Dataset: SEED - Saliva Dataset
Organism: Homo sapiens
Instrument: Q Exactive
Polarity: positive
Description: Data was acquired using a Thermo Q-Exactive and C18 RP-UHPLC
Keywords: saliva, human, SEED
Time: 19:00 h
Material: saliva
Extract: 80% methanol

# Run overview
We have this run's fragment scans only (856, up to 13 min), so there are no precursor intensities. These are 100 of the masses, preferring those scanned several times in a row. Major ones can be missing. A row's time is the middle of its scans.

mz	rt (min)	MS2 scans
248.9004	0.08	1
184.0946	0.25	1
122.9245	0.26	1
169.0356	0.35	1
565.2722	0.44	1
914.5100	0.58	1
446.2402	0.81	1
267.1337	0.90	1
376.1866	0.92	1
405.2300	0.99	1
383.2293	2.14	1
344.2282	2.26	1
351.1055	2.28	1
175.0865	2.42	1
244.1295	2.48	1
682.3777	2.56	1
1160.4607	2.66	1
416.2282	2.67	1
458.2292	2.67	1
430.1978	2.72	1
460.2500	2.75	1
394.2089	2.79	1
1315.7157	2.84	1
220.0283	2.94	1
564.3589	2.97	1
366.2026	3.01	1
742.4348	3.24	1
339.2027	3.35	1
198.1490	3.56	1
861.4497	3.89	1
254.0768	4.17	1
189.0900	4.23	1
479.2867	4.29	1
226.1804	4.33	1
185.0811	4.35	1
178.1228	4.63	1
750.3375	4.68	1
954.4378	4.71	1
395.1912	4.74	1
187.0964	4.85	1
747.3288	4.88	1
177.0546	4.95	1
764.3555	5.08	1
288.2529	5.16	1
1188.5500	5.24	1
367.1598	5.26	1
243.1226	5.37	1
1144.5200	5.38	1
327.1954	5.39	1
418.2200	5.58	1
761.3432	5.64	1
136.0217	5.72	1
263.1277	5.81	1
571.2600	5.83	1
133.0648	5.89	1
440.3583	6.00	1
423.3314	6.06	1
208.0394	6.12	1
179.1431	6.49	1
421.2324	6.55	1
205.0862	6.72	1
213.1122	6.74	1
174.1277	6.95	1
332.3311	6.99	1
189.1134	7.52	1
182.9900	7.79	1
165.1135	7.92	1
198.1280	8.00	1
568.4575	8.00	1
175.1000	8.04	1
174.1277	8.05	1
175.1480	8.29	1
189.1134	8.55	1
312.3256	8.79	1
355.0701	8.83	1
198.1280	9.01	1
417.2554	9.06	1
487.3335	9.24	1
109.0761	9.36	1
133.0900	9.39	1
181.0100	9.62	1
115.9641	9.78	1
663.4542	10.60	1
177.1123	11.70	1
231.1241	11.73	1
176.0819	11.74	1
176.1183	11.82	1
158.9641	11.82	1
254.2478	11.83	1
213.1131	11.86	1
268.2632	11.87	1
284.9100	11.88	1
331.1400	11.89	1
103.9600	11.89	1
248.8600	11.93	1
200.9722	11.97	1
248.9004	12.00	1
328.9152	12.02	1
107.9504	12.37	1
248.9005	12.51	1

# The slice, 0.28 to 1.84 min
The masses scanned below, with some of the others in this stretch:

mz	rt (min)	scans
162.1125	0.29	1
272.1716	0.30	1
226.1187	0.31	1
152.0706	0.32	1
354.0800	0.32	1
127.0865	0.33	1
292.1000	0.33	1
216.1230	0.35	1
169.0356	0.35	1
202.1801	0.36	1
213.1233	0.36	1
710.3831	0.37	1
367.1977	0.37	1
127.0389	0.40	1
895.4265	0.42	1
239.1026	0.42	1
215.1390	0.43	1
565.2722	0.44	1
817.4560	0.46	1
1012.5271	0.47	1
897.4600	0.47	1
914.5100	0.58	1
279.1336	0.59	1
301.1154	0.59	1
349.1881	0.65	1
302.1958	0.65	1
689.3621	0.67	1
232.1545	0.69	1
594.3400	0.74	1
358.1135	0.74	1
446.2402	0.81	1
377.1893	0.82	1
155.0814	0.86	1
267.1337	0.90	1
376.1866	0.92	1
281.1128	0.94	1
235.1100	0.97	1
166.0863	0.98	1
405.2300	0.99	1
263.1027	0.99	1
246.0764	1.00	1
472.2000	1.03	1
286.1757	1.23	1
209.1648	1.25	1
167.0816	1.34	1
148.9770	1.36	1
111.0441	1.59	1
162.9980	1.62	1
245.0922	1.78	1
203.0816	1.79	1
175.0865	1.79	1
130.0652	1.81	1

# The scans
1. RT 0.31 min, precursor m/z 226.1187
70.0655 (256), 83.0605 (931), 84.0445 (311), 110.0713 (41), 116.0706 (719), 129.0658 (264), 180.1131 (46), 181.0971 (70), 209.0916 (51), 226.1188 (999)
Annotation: Ion formula C10H16N3O3+; adduct and structure open. Likely class: Carboxylic acids and derivatives.
Annotated peaks:
70.0655: C4H8N+
83.0605: C4H7N2+
84.0445: C4H6NO+
110.0713: C5H8N3+
116.0706: C5H10NO2+
129.0658: C5H9N2O2+
180.1131: C9H14N3O+
181.0971: C9H13N2O2+
209.0916: C10H13N2O3+
226.1188: C10H16N3O3+ precursor

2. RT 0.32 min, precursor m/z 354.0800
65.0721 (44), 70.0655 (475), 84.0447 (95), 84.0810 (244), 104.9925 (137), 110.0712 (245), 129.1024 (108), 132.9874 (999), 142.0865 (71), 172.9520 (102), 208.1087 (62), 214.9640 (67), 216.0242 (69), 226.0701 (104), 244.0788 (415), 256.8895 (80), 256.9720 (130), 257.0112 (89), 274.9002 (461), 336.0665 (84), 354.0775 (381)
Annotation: Fragments with one fitting formula: 142.0865 C7H12NO2+, 129.1024 C6H13N2O+, 110.0712 C5H8N3+, 84.0810 C5H10N+, 84.0447 C4H6NO+, 70.0655 C4H8N+. Possible markers: 110.0712 (histidine immonium), 84.0810 (lysine or pipecolate immonium), 70.0655 (proline immonium).

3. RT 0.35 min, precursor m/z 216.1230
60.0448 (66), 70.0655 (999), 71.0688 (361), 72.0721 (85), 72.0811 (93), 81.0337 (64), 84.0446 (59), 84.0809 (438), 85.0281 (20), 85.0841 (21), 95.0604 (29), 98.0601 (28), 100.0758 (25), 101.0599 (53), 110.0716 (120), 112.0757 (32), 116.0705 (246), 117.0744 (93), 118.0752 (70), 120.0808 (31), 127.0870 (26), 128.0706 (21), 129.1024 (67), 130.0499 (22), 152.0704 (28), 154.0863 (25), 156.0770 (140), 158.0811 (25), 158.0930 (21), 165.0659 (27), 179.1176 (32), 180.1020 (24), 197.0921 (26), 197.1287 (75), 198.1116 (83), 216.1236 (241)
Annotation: Ion C10H18NO4+, likely [M+H]+ of C10H17NO4; structure open. Likely class: Carboxylic acids and derivatives.
Annotated peaks:
60.0448: C2H6NO+
70.0655: C4H8N+
72.0811: C4H10N+
81.0337: C5H5O+
84.0446: C4H6NO+
84.0809: C5H10N+
101.0599: C5H9O2+
116.0705: C5H10NO2+
198.1116: C10H16NO3+
216.1236: C10H18NO4+ precursor

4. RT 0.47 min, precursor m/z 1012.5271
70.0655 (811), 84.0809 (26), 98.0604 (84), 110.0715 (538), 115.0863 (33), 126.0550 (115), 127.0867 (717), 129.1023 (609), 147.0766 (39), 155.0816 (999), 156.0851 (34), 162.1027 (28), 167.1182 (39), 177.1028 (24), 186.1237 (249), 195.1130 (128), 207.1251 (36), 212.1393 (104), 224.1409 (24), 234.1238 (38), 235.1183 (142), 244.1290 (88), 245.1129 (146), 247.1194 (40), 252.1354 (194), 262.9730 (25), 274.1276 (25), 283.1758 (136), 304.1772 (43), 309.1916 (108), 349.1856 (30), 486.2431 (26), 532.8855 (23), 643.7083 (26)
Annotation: Ion formula C46H70N13O13+; adduct and structure open.
Annotated peaks:
70.0655: C4H8N+
98.0604: C5H8NO+
110.0715: C5H8N3+
126.0550: C6H8NO2+
127.0867: C6H11N2O+
129.1023: C6H13N2O+
155.0816: C7H11N2O2+
186.1237: C8H16N3O2+
195.1130: C10H15N2O2+
212.1393: C10H18N3O2+
244.1290: C10H18N3O4+
245.1129: C10H17N2O5+
304.1772: C15H22N5O2+

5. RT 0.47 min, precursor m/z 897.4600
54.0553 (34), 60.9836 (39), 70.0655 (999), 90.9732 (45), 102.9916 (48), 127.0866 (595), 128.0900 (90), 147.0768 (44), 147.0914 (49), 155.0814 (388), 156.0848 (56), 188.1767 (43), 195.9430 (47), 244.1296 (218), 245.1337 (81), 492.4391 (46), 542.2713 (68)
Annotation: Fragments with one fitting formula: 127.0866 C6H11N2O+, 70.0655 C4H8N+. Possible markers: 70.0655 (proline immonium).

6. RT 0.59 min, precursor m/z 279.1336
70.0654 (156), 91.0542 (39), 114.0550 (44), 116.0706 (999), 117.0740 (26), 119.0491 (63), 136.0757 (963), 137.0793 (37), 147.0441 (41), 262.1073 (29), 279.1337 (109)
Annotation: tyrosyl-proline, C14H18N2O4, [M+H]+, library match (level 2). SMILES NC(Cc1ccc(O)cc1)C(=O)N1CCCC1C(=O)O No standard was run, so an isomer is possible. (Carboxylic acids and derivatives).
Annotated peaks:
70.0654: C4H8N+ pyrrolinium (proline/pyrrolidine immonium)
91.0542: C7H7+ benzyl/tropylium
114.0550: C5H8NO2+ (*N1CCCC1C(=O)O)
116.0706: C5H10NO2+ (*N1CCCC1C(=O)O)
119.0491: C8H7O+
136.0757: C8H10NO+ tyrosine immonium
147.0441: C9H7O2+
262.1073: C14H16NO4+
279.1337: C14H19N2O4+ precursor

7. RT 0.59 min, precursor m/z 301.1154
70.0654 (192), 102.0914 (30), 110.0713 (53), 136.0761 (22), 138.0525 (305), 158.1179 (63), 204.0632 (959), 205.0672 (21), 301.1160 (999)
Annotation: Elutes with scan 6, and together they fit one molecule, C14H18N2O4, as [M+H]+ there and [M+Na]+ here. That would make the ion C14H18N2NaO4+.
Ranked candidates for C14H18N2O4 [M+Na]+:
prolyltyrosine, O=C(O)C(Cc1ccc(O)cc1)NC(=O)C1CCCN1, p=0.15
tyrosyl-proline, NC(Cc1ccc(O)cc1)C(=O)N1CCCC1C(=O)O, p=0.14
none of these, p=0.71
Annotated peaks:
70.0654: C4H8N+
138.0525: C5H9NNaO2+
158.1179: C8H16NO2+
204.0632: C9H11NNaO3+
301.1160: C14H18N2NaO4+ precursor

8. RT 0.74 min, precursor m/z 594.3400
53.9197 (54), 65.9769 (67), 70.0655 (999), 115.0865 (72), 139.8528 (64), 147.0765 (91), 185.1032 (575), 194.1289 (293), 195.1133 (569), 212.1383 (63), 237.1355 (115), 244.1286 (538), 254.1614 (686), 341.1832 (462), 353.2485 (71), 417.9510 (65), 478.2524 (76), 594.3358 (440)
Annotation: Fragments with one fitting formula: 147.0765 C5H11N2O3+, 115.0865 C5H11N2O+, 70.0655 C4H8N+. Possible markers: 70.0655 (proline immonium).

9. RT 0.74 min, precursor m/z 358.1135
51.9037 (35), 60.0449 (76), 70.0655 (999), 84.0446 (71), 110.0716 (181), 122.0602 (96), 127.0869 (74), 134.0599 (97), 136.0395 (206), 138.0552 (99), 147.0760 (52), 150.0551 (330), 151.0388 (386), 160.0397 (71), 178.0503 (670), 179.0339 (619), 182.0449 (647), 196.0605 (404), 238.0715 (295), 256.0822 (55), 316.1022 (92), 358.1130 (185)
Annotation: Ion formula C15H20NO9+; adduct and structure open. Likely class: Carboxylic acids and derivatives.
Annotated peaks:
60.0449: C2H6NO+
70.0655: C4H8N+
84.0446: C4H6NO+
122.0602: C7H8NO+
134.0599: C8H8NO+
136.0395: C7H6NO2+
138.0552: C7H8NO2+
150.0551: C8H8NO2+
151.0388: C8H7O3+
160.0397: C9H6NO2+
178.0503: C9H8NO3+
179.0339: C9H7O4+
182.0449: C8H8NO4+
196.0605: C9H10NO4+
238.0715: C11H12NO5+
256.0822: C11H14NO6+
316.1022: C13H18NO8+
358.1130: C15H20NO9+ precursor

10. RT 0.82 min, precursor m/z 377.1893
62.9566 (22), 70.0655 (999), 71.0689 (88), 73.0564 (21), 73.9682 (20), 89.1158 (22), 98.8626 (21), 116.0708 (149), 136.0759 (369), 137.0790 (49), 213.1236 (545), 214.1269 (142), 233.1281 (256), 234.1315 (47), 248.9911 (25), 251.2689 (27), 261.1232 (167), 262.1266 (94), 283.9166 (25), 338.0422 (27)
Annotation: Best ion formula, uncertain: C19H26N3O5+. The selected precursor is its M+1 isotope peak.

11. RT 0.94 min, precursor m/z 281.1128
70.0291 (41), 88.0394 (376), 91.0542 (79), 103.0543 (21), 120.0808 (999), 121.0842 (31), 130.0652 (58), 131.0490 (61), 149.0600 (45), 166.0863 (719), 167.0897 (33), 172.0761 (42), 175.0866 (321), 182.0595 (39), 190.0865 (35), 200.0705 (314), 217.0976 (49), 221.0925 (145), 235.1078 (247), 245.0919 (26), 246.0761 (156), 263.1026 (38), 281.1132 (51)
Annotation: Putatively Asp-Phe (C13H16N2O5, [M+H]+): c1ccccc1CC(NC(=O)C(N)CC(=O)O)C(=O)O Isomers are not excluded. Class: Organic acids and derivatives / Carboxylic acids and derivatives.
Annotated peaks:
70.0291: C3H4NO+
88.0394: C3H6NO2+
91.0542: C7H7+ benzyl/tropylium
103.0543: C8H7+
120.0808: C8H10N+ phenylalanine immonium
130.0652: C9H8N+
131.0490: C9H7O+
149.0600: C9H9O2+ (*C(Cc1ccccc1)C(=O)O)
166.0863: C9H12NO2+ (*NC(Cc1ccccc1)C(=O)O)
172.0761: C11H10NO+
175.0866: C10H11N2O+
182.0595: C12H8NO+
190.0865: C11H12NO2+
200.0705: C12H10NO2+
217.0976: C12H13N2O2+
221.0925: C11H13N2O3+ (*C(N)C(=O)NC(Cc1ccccc1)C(=O)O)
235.1078: C12H15N2O3+
245.0919: C13H13N2O3+
246.0761: C13H12NO4+
263.1026: C13H15N2O4+
281.1132: C13H17N2O5+ precursor

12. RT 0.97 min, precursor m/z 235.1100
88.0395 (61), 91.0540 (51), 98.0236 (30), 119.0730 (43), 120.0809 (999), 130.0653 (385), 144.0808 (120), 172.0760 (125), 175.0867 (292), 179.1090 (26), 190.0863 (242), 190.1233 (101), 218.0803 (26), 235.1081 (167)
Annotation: Ion C12H15N2O3+, likely [M+H]+ of C12H14N2O3; structure open. Likely class: Carboxylic acids and derivatives.
Annotated peaks:
88.0395: C3H6NO2+
91.0540: C7H7+
120.0809: C8H10N+
130.0653: C9H8N+
144.0808: C10H10N+
172.0760: C11H10NO+
175.0867: C10H11N2O+
190.0863: C11H12NO2+
235.1081: C12H15N2O3+ precursor

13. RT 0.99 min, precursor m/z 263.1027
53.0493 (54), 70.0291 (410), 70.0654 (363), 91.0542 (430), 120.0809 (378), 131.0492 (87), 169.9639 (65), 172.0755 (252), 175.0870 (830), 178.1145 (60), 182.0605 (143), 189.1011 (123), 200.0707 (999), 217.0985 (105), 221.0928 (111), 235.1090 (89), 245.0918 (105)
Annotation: Comes out with scan 11, and the two masses fit one molecule, C13H16N2O5, as [M+H]+ there and [M+H-H2O]+ here. That would make the ion C13H15N2O4+.
Annotated peaks:
70.0291: C3H4NO+
70.0654: C4H8N+
91.0542: C7H7+
120.0809: C8H10N+
131.0492: C9H7O+
172.0755: C11H10NO+
175.0870: C10H11N2O+
182.0605: C12H8NO+
200.0707: C12H10NO2+
221.0928: C11H13N2O3+
235.1090: C12H15N2O3+
245.0918: C13H13N2O3+

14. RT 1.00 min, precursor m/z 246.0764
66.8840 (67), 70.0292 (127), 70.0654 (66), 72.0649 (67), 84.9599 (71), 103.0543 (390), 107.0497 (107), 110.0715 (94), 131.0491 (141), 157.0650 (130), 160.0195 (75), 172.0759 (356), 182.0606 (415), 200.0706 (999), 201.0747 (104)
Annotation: Ion formula C13H12NO4+; adduct and structure open.
Annotated peaks:
70.0292: C3H4NO+
103.0543: C8H7+
107.0497: C7H7O+
131.0491: C9H7O+
157.0650: C11H9O+
172.0759: C11H10NO+
182.0606: C12H8NO+
200.0706: C12H10NO2+

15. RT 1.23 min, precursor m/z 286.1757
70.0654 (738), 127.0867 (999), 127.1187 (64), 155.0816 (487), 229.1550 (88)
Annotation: Ion C13H24N3O4+, likely [M+H]+ of C13H23N3O4; structure open. Likely class: Polypeptides.
Annotated peaks:
70.0654: C4H8N+
127.0867: C6H11N2O+
155.0816: C7H11N2O2+
229.1550: C11H21N2O3+

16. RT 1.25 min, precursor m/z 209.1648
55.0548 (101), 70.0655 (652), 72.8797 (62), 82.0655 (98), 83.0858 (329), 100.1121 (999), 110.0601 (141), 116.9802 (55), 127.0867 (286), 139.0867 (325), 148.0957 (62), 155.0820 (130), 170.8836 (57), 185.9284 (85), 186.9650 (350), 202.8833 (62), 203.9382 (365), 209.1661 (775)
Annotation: Ion formula C12H21N2O+; adduct and structure open.
Annotated peaks:
55.0548: C4H7+
70.0655: C4H8N+
82.0655: C5H8N+
83.0858: C6H11+
100.1121: C6H14N+
110.0601: C6H8NO+
127.0867: C6H11N2O+
139.0867: C7H11N2O+
209.1661: C12H21N2O+ precursor

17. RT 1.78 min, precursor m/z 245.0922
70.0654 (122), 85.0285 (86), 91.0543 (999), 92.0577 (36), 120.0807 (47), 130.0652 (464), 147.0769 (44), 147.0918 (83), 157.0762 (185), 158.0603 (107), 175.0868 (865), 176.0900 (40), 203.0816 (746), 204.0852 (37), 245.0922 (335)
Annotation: Ion C13H13N2O3+, likely [M+H]+ of C13H12N2O3; structure open.
Ranked candidates for C13H12N2O3 [M+H]+:
1-acetyl-3-benzylidenepiperazine-2,5-dione, CC(=O)N1CC(=O)NC(=Cc2ccccc2)C1=O, p=0.48
none of these, p=0.52
Annotated peaks:
70.0654: C4H8N+
85.0285: C4H5O2+
91.0543: C7H7+
120.0807: C8H10N+
130.0652: C9H8N+
147.0918: C9H11N2+
157.0762: C10H9N2+
158.0603: C10H8NO+
175.0868: C10H11N2O+
203.0816: C11H11N2O2+
245.0922: C13H13N2O3+ precursor

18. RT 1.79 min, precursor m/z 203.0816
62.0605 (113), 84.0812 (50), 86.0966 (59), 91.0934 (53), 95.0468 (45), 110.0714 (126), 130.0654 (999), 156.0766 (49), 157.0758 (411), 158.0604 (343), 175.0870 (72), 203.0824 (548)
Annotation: Ion formula C11H11N2O2+; adduct and structure open.
Annotated peaks:
130.0654: C9H8N+
157.0758: C10H9N2+
158.0604: C10H8NO+
175.0870: C10H11N2O+
203.0824: C11H11N2O2+ precursor

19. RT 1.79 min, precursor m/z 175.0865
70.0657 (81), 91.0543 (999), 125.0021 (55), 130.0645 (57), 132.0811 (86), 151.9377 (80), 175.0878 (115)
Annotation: Ion formula C10H11N2O+; adduct and structure open.
Annotated peaks:
70.0657: C4H8N+
91.0543: C7H7+
130.0645: C9H8N+
132.0811: C9H10N+
175.0878: C10H11N2O+ precursor

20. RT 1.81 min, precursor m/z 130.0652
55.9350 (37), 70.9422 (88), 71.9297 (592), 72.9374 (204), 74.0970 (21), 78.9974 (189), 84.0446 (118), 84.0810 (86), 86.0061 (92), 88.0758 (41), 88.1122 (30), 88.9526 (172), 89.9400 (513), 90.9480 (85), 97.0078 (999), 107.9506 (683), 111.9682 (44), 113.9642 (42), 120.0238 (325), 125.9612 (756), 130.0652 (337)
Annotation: Best ion formula, uncertain: C9H8N+. Much of the strong signal is not assigned to this ion.

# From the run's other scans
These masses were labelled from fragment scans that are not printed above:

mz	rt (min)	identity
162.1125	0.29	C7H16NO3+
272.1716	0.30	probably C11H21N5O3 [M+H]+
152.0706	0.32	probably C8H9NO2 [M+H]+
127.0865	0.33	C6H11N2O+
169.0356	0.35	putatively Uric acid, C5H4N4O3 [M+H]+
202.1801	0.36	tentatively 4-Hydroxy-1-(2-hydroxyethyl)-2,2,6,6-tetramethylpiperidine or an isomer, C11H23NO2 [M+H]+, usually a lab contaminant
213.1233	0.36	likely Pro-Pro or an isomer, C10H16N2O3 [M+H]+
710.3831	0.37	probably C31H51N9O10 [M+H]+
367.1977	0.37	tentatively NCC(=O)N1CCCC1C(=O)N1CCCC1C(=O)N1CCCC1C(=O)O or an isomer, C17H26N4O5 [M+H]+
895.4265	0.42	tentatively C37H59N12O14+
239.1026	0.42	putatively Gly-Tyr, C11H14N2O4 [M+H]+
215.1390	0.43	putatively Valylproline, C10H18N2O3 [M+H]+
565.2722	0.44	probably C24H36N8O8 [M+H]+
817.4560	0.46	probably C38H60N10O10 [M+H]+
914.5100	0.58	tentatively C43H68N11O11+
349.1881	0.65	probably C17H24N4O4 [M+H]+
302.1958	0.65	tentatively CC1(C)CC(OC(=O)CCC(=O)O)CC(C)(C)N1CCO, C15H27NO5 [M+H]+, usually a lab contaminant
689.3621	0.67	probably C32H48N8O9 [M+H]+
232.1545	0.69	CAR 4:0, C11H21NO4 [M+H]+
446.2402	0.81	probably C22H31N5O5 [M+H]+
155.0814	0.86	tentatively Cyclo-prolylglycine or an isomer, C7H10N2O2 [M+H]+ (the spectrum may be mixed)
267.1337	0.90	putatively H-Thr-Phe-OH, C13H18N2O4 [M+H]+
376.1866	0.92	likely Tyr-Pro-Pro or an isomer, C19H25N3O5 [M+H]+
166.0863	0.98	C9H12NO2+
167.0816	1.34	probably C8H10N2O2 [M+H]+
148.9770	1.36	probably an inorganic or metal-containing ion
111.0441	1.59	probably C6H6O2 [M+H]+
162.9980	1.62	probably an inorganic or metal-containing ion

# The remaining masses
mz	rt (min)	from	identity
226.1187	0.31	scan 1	C10H16N3O3+
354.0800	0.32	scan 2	unknown
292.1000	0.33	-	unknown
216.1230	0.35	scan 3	probably C10H17NO4 [M+H]+
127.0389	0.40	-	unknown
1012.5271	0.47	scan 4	C46H70N13O13+
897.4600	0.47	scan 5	unknown
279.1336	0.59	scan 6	putatively tyrosyl-proline, C14H18N2O4 [M+H]+
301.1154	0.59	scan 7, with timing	probably [M+Na]+ of the molecule that gives 279.1336 (putatively tyrosyl-proline)
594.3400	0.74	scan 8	unknown
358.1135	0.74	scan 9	C15H20NO9+
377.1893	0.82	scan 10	perhaps an isotope peak of C19H26N3O5+
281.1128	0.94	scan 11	putatively Asp-Phe, C13H16N2O5 [M+H]+
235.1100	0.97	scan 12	probably C12H14N2O3 [M+H]+
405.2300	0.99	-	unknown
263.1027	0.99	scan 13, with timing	probably [M+H-H2O]+ of the molecule that gives 281.1128 (putatively Asp-Phe)
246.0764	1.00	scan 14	C13H12NO4+
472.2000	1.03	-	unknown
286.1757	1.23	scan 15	probably C13H23N3O4 [M+H]+
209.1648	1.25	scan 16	C12H21N2O+
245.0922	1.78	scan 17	probably C13H12N2O3 [M+H]+
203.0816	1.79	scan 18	C11H11N2O2+
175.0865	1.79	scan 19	C10H11N2O+
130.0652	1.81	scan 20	tentatively C9H8N+ (the spectrum may be mixed)

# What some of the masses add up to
- At 0.59 min, 2 masses probably come from one molecule, putatively tyrosyl-proline (C14H18N2O4): 279.1336 [M+H]+ and 301.1154 [M+Na]+.
- At 0.94 min, 2 masses probably come from one molecule, putatively Asp-Phe (C13H16N2O5): 281.1128 [M+H]+ and 263.1027 [M+H-H2O]+.